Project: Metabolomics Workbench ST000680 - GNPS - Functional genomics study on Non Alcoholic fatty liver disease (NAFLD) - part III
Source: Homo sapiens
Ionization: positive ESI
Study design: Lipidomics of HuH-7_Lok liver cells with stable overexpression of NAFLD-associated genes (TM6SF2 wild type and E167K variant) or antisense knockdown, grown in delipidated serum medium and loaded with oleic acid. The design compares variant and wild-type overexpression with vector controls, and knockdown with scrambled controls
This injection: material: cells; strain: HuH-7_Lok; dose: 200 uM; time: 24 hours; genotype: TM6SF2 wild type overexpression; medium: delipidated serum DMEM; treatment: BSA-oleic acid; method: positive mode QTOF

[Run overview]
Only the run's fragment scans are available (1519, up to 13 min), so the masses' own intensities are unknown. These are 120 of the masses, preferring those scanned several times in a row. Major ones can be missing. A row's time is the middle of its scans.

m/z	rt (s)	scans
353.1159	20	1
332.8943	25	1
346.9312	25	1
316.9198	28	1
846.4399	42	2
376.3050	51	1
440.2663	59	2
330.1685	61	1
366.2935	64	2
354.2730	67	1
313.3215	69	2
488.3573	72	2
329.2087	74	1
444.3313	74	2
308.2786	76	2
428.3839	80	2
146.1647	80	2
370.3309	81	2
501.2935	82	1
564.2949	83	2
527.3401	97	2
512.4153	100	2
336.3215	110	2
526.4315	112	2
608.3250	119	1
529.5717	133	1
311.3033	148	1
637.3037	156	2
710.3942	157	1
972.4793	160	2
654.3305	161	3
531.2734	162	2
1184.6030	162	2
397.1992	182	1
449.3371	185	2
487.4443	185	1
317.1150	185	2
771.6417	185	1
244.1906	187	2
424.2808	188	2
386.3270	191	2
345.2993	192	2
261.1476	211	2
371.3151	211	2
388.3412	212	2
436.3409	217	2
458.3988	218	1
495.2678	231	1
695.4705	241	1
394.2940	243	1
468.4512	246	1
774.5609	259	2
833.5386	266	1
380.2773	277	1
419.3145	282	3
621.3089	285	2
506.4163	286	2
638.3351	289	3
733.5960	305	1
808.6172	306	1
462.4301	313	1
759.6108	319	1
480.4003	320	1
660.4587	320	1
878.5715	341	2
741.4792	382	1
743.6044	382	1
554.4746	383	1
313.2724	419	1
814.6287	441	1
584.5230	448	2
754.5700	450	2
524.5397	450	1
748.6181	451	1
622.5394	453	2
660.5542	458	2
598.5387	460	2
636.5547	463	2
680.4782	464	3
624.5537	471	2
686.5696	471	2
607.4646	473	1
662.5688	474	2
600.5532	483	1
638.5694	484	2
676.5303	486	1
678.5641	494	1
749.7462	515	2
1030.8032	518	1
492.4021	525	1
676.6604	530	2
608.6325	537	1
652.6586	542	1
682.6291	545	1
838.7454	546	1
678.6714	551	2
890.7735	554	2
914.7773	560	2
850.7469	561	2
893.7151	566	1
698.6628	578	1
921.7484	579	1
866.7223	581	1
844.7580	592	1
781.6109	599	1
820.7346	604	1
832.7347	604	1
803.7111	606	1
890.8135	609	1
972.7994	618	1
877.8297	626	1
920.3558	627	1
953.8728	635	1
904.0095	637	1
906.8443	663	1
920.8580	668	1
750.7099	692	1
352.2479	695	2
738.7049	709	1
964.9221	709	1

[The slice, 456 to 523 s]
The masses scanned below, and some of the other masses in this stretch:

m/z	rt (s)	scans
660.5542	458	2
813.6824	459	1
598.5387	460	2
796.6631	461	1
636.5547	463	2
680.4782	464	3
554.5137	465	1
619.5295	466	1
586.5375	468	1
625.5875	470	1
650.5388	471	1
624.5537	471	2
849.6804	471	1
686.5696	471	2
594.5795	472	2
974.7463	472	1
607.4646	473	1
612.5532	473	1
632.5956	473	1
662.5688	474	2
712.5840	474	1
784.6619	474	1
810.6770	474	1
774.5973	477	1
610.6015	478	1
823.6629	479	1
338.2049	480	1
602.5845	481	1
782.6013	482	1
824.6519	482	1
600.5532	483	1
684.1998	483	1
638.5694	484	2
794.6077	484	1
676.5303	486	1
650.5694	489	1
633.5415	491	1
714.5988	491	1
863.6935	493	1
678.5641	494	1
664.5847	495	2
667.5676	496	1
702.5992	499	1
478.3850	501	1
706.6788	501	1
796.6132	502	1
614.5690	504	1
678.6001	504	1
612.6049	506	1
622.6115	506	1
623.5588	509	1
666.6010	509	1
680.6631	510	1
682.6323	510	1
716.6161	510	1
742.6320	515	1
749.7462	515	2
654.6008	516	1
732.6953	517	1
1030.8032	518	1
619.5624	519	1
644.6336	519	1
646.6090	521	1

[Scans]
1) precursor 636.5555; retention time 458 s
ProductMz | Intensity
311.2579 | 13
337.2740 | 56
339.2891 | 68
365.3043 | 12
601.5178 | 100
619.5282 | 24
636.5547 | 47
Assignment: [M+NH4]+ of DG 18:1_18:2, C39H70O5 (rule-based lipid annotation).
Fragment ions: m/z 636.5547 C39H74NO5+ (precursor) | m/z 619.5282 C39H71O5+ | m/z 601.5178 C39H69O4+ | m/z 365.3043 C23H41O3+ | m/z 339.2891 C21H39O3+ | m/z 337.2740 C21H37O3+ | m/z 311.2579 C19H35O3+

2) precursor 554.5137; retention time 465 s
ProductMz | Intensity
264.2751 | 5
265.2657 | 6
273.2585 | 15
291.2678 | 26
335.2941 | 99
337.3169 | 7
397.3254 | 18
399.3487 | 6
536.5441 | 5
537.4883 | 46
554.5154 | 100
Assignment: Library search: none. Tentative formulas, best first: C34H68NO4+ 0.70. Top candidate: [M+NH4]+ of C34H64O4. Assuming C34H68NO4+: fragment formulas: 537.4883 C34H65O4+, 399.3487 C24H47O4+, 291.2678 C20H35O+, 273.2585 C20H33+. Mass differences fit NH3 to 537.4883.

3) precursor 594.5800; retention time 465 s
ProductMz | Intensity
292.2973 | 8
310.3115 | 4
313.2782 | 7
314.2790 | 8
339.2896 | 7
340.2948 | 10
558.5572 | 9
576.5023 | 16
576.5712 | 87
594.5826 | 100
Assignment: C38H76NO3+; most likely C38H75NO3 as [M+H]+. No structure assigned. Class: Sphingolipids.
Fragment ions: m/z 594.5826 C38H76NO3+ (precursor) | m/z 576.5712 C38H74NO2+ | m/z 558.5572 C38H72NO+ | m/z 339.2896 C21H39O3+ | m/z 310.3115 C20H40NO+

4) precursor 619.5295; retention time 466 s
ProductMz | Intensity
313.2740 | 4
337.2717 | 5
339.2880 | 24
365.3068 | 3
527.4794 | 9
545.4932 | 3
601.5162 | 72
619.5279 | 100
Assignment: Comes out with scan 1, and the two masses fit one molecule, C39H70O5, as [M+NH4]+ there and [M+H]+ here. The ion is then C39H71O5+.
Fragment ions: m/z 619.5279 C39H71O5+ (precursor) | m/z 601.5162 C39H69O4+ | m/z 545.4932 C36H65O3+ | m/z 527.4794 C36H63O2+ | m/z 365.3068 C23H41O3+ | m/z 339.2880 C21H39O3+ | m/z 337.2717 C21H37O3+ | m/z 313.2740 C19H37O3+

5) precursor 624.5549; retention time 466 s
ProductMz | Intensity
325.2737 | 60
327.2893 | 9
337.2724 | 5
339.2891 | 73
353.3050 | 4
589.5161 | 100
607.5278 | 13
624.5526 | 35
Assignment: Fragments are those of a diacylglycerol. Mass fits DG 17:1_18:1, C38H70O5, as [M+NH4]+. Double-bond positions are not determined.
Fragment ions: m/z 624.5526 C38H74NO5+ (precursor) | m/z 607.5278 C38H71O5+ | m/z 589.5161 C38H69O4+ | m/z 353.3050 C22H41O3+ | m/z 339.2891 C21H39O3+ | m/z 337.2724 C21H37O3+ | m/z 327.2893 C20H39O3+ | m/z 325.2737 C20H37O3+

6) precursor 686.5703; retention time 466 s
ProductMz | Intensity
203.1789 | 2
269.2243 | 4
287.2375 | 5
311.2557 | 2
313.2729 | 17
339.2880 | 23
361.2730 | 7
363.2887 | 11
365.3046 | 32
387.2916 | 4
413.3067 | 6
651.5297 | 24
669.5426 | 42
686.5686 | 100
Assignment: diacylglycerol; DG 40:6; C43H72O5; [M+NH4]+. Sum composition; the individual chains are not resolved.
Fragment ions: m/z 686.5686 C43H76NO5+ (precursor) | m/z 669.5426 C43H73O5+ | m/z 413.3067 C27H41O3+ | m/z 387.2916 C25H39O3+ | m/z 365.3046 C23H41O3+ | m/z 363.2887 C23H39O3+ | m/z 361.2730 C23H37O3+ | m/z 339.2880 C21H39O3+ | m/z 313.2729 C19H37O3+ | m/z 287.2375 C20H31O+ | m/z 203.1789 C15H23+

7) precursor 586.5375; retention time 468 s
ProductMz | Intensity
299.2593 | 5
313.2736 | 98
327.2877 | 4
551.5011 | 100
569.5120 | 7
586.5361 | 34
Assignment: Fragments are those of a diacylglycerol. Mass fits DG 16:0_16:0, C35H68O5, as [M+NH4]+.
Fragment ions: m/z 586.5361 C35H72NO5+ (precursor) | m/z 569.5120 C35H69O5+ | m/z 551.5011 C35H67O4+ | m/z 327.2877 C20H39O3+ | m/z 313.2736 C19H37O3+ | m/z 299.2593 C18H35O3+

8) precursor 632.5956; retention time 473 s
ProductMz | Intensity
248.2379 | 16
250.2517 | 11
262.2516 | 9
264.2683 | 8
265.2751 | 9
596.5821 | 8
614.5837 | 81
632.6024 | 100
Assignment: C41H78NO3+; most likely C41H77NO3 as [M+H]+. No structure assigned. Class: Sphingolipids.
Fragment ions: m/z 632.6024 C41H78NO3+ (precursor) | m/z 614.5837 C41H76NO2+ | m/z 264.2683 C18H34N+ | m/z 262.2516 C18H32N+ | m/z 250.2517 C17H32N+ | m/z 248.2379 C17H30N+

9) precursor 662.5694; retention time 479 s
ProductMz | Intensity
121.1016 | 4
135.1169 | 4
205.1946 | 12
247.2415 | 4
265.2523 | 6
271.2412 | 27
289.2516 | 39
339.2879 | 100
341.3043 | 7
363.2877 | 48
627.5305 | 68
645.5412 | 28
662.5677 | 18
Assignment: DG 18:1_20:3, C41H72O5, [M+NH4]+; diacylglycerol by its class-specific fragments.
Fragment ions: m/z 662.5677 C41H76NO5+ (precursor) | m/z 645.5412 C41H73O5+ | m/z 627.5305 C41H71O4+ | m/z 363.2877 C23H39O3+ | m/z 341.3043 C21H41O3+ | m/z 339.2879 C21H39O3+ | m/z 289.2516 C20H33O+ | m/z 271.2412 C20H31+ | m/z 265.2523 C18H33O+ | m/z 247.2415 C18H31+ | m/z 205.1946 C15H25+ | m/z 135.1169 C10H15+ | m/z 121.1016 C9H13+

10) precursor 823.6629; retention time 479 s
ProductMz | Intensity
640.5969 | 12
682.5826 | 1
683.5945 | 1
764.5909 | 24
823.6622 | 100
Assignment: C46H93N2NaO6P+; most likely C46H93N2O6P as [M+Na]+. No structure assigned. Class: Sphingolipids.
Fragment ions: m/z 823.6622 C46H93N2NaO6P+ (precursor) | m/z 764.5909 C43H84NNaO6P+

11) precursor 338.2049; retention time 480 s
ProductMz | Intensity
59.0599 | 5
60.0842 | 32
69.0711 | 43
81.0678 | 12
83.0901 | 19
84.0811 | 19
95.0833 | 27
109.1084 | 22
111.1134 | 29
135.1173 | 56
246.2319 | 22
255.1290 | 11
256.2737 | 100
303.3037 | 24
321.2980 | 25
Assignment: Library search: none. No confident formula. Low-mass fragments fit 135.1173 C10H15+, 84.0811 C5H10N+, 59.0599 C2H7N2+. Often a marker: 84.0811 (lysine or pipecolate immonium); isomers are possible.

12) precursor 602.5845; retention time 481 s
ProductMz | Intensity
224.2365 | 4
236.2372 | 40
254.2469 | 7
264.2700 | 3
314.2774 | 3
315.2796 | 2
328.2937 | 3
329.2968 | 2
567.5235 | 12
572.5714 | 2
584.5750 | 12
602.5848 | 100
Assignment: Tentatively the lipid Cer 40:2;O2 (C40H77NO3, [M+H-H2O]+).
Fragment ions: m/z 602.5848 C40H76NO2+ (precursor) | m/z 584.5750 C40H74NO+ | m/z 264.2700 C18H34N+ | m/z 254.2469 C16H32NO+ | m/z 236.2372 C16H30N+ | m/z 224.2365 C15H30N+

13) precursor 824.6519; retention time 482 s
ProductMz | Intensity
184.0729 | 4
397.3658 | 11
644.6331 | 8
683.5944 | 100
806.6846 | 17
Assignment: Ion formula probably C48H91NO7P+.
Fragment ions: m/z 683.5944 C45H79O4+ | m/z 644.6331 C43H82NO2+ | m/z 397.3658 C25H49O3+ | m/z 184.0729 C5H15NO4P+

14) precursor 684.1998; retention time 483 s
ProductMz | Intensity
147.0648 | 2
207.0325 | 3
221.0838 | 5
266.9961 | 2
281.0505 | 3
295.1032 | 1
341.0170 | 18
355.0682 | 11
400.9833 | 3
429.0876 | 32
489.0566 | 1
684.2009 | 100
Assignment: Reads as siloxane background ion.

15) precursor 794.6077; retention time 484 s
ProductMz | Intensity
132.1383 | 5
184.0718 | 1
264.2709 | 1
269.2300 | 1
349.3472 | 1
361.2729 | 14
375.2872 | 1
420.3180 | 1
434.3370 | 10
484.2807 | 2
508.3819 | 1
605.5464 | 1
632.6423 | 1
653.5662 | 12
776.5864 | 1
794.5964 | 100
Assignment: Ion formula probably C46H85NO7P+. Class: Glycerophospholipids.
Fragment ions: m/z 794.5964 C46H85NO7P+ (precursor) | m/z 605.5464 C39H73O4+ | m/z 484.2807 C25H43NO6P+ | m/z 434.3370 C23H49NO4P+ | m/z 375.2872 C24H39O3+ | m/z 361.2729 C23H37O3+ | m/z 349.3472 C24H45O+ | m/z 132.1383 C7H18NO+

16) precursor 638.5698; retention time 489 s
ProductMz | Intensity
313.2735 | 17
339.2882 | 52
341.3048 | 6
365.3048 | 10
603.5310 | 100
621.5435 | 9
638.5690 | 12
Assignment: DG 18:1_18:1, C39H72O5, [M+NH4]+; diacylglycerol by its class-specific fragments.
Fragment ions: m/z 638.5690 C39H76NO5+ (precursor) | m/z 621.5435 C39H73O5+ | m/z 603.5310 C39H71O4+ | m/z 365.3048 C23H41O3+ | m/z 341.3048 C21H41O3+ | m/z 339.2882 C21H39O3+ | m/z 313.2735 C19H37O3+

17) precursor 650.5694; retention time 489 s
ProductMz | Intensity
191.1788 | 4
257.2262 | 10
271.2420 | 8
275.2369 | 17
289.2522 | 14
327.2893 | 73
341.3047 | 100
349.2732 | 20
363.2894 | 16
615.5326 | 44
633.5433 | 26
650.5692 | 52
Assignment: [M+NH4]+ of DG 37:3, C40H72O5 (rule-based lipid annotation).
Fragment ions: m/z 650.5692 C40H76NO5+ (precursor) | m/z 633.5433 C40H73O5+ | m/z 615.5326 C40H71O4+ | m/z 363.2894 C23H39O3+ | m/z 349.2732 C22H37O3+ | m/z 341.3047 C21H41O3+ | m/z 327.2893 C20H39O3+ | m/z 289.2522 C20H33O+ | m/z 275.2369 C19H31O+ | m/z 271.2420 C20H31+ | m/z 257.2262 C19H29+ | m/z 191.1788 C14H23+

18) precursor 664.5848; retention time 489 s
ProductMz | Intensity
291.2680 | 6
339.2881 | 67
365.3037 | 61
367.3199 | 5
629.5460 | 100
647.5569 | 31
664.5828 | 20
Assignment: Fragments are those of a diacylglycerol. Mass fits DG 18:1_20:2, C41H74O5, as [M+NH4]+.
Fragment ions: m/z 664.5828 C41H78NO5+ (precursor) | m/z 647.5569 C41H75O5+ | m/z 367.3199 C23H43O3+ | m/z 365.3037 C23H41O3+ | m/z 339.2881 C21H39O3+ | m/z 291.2680 C20H35O+

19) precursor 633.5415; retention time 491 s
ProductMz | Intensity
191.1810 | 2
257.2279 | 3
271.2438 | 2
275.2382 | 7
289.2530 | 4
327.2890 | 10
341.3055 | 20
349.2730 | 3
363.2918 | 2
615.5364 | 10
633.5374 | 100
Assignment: Elutes with scan 17, and together they fit one molecule, C40H72O5, as [M+NH4]+ there and [M+H]+ here. Going by this scan only: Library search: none. Tentative formulas, best first: C40H73O5+ 0.59; C38H74NaO5+ 0.11. Top candidate: [M+H]+ of C40H72O5. Assuming C40H73O5+: assigned ions: 615.5364 C40H71O4+, 349.2730 C22H37O3+, 341.3055 C21H41O3+, 327.2890 C20H39O3+, 289.2530 C20H33O+, 275.2382 C19H31O+, 271.2438 C20H31+, 257.2279 C19H29+.

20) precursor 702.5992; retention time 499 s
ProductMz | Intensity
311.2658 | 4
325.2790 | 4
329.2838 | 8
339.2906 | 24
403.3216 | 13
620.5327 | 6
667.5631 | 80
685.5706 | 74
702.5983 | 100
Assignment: Ion formula probably C42H81NNaO5+. This ion alone may not settle the call.
Fragment ions: m/z 702.5983 C42H81NNaO5+ (precursor) | m/z 685.5706 C42H78NaO5+ | m/z 339.2906 C21H39O3+ | m/z 329.2838 C23H37O+

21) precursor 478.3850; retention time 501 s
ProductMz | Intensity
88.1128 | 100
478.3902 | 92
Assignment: Ion formula probably C29H52NO4+. A better scan would help confirm this.
Fragment ions: m/z 478.3902 C29H52NO4+ (precursor) | m/z 88.1128 C5H14N+

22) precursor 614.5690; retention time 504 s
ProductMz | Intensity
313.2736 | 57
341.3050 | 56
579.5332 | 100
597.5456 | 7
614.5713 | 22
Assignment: diacylglycerol; DG 16:0_18:0; C37H72O5; [M+NH4]+. The spectrum gives chain length, not branching or attachment site.
Fragment ions: m/z 614.5713 C37H76NO5+ (precursor) | m/z 597.5456 C37H73O5+ | m/z 579.5332 C37H71O4+ | m/z 341.3050 C21H41O3+ | m/z 313.2736 C19H37O3+

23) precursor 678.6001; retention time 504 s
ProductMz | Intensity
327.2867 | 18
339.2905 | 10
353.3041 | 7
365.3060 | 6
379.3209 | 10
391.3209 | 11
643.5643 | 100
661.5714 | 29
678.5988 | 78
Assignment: C42H80NO5+; most likely C42H76O5 as [M+NH4]+. No structure assigned. Class: Glycerolipids.
Fragment ions: m/z 678.5988 C42H80NO5+ (precursor) | m/z 643.5643 C42H75O4+ | m/z 391.3209 C25H43O3+ | m/z 379.3209 C24H43O3+ | m/z 365.3060 C23H41O3+ | m/z 353.3041 C22H41O3+ | m/z 339.2905 C21H39O3+

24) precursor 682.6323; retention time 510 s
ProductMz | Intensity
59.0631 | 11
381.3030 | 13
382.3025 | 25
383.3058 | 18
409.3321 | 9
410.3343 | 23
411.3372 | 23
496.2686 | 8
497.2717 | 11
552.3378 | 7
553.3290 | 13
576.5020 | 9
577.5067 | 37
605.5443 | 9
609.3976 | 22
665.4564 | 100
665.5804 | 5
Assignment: Ion formula probably C42H84NO5+.

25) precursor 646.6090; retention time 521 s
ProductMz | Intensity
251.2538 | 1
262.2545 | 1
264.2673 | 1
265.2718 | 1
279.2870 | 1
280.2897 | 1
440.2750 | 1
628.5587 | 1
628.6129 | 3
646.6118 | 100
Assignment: Ion formula probably C42H80NO3+.

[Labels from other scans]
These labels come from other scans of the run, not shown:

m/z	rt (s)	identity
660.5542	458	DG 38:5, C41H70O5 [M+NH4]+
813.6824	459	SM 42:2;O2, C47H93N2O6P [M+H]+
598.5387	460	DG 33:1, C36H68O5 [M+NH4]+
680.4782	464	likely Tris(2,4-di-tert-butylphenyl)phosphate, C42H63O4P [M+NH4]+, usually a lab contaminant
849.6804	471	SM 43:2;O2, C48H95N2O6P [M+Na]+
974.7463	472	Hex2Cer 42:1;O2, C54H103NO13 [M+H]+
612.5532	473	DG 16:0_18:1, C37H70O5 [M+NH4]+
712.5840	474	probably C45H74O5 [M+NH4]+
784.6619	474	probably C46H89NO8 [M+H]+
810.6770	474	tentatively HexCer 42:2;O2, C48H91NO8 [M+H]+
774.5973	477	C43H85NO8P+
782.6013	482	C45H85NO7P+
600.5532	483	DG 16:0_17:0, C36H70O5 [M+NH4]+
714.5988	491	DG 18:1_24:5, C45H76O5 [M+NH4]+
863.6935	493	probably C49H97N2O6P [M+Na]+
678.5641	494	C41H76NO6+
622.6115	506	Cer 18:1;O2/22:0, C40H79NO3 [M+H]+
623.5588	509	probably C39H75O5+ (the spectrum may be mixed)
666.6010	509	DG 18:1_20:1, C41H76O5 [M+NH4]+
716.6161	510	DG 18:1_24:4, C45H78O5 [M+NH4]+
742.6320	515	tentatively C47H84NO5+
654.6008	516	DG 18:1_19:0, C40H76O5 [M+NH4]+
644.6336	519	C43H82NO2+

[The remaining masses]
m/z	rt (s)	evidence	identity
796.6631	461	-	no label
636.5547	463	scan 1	DG 18:1_18:2, C39H70O5 [M+NH4]+
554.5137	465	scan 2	no label
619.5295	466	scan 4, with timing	probably [M+H]+ of the molecule that gives 636.5547 (DG 18:1_18:2)
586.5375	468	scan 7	DG 16:0_16:0, C35H68O5 [M+NH4]+
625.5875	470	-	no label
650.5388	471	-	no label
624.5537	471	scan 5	DG 17:1_18:1, C38H70O5 [M+NH4]+
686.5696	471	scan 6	DG 40:6, C43H72O5 [M+NH4]+
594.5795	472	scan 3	probably C38H75NO3 [M+H]+
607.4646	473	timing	probably [M+K]+ of the molecule that gives 586.5375 (DG 16:0_16:0)
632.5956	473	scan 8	probably C41H77NO3 [M+H]+
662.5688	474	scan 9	DG 18:1_20:3, C41H72O5 [M+NH4]+
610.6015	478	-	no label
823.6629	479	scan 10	probably C46H93N2O6P [M+Na]+
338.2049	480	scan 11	no label
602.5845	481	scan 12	tentatively Cer 40:2;O2, C40H77NO3 [M+H-H2O]+
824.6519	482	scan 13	tentatively C48H91NO7P+
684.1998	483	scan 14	probably a siloxane background ion
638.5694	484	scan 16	DG 18:1_18:1, C39H72O5 [M+NH4]+
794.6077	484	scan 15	tentatively C46H85NO7P+
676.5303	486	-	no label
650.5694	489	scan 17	DG 37:3, C40H72O5 [M+NH4]+
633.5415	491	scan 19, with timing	probably [M+H]+ of the molecule that gives 650.5694 (DG 37:3)
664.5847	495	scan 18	DG 18:1_20:2, C41H74O5 [M+NH4]+
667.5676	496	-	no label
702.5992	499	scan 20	tentatively C42H81NNaO5+
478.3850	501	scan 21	tentatively C29H52NO4+
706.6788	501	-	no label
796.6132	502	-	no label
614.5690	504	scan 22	DG 16:0_18:0, C37H72O5 [M+NH4]+
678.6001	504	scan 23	probably C42H76O5 [M+NH4]+
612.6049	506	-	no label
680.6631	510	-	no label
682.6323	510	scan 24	tentatively C42H84NO5+
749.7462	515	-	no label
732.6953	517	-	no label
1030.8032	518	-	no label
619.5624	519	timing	probably [M+H-H2O]+ of the molecule that gives 654.6008 (DG 18:1_19:0)
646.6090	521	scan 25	tentatively C42H80NO3+

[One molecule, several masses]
- At 463 s, 2 masses probably come from one molecule, DG 18:1_18:2 (C39H70O5): 636.5547 [M+NH4]+ and 619.5295 [M+H]+.
- At 468 s, 2 masses probably come from one molecule, DG 16:0_16:0 (C35H68O5): 586.5375 [M+NH4]+ and 607.4646 [M+K]+.
- At 489 s, 2 masses probably come from one molecule, DG 37:3 (C40H72O5): 650.5694 [M+NH4]+ and 633.5415 [M+H]+.
- At 516 s, 2 masses probably come from one molecule, DG 18:1_19:0 (C40H76O5): 654.6008 [M+NH4]+ and 619.5624 [M+H-H2O]+.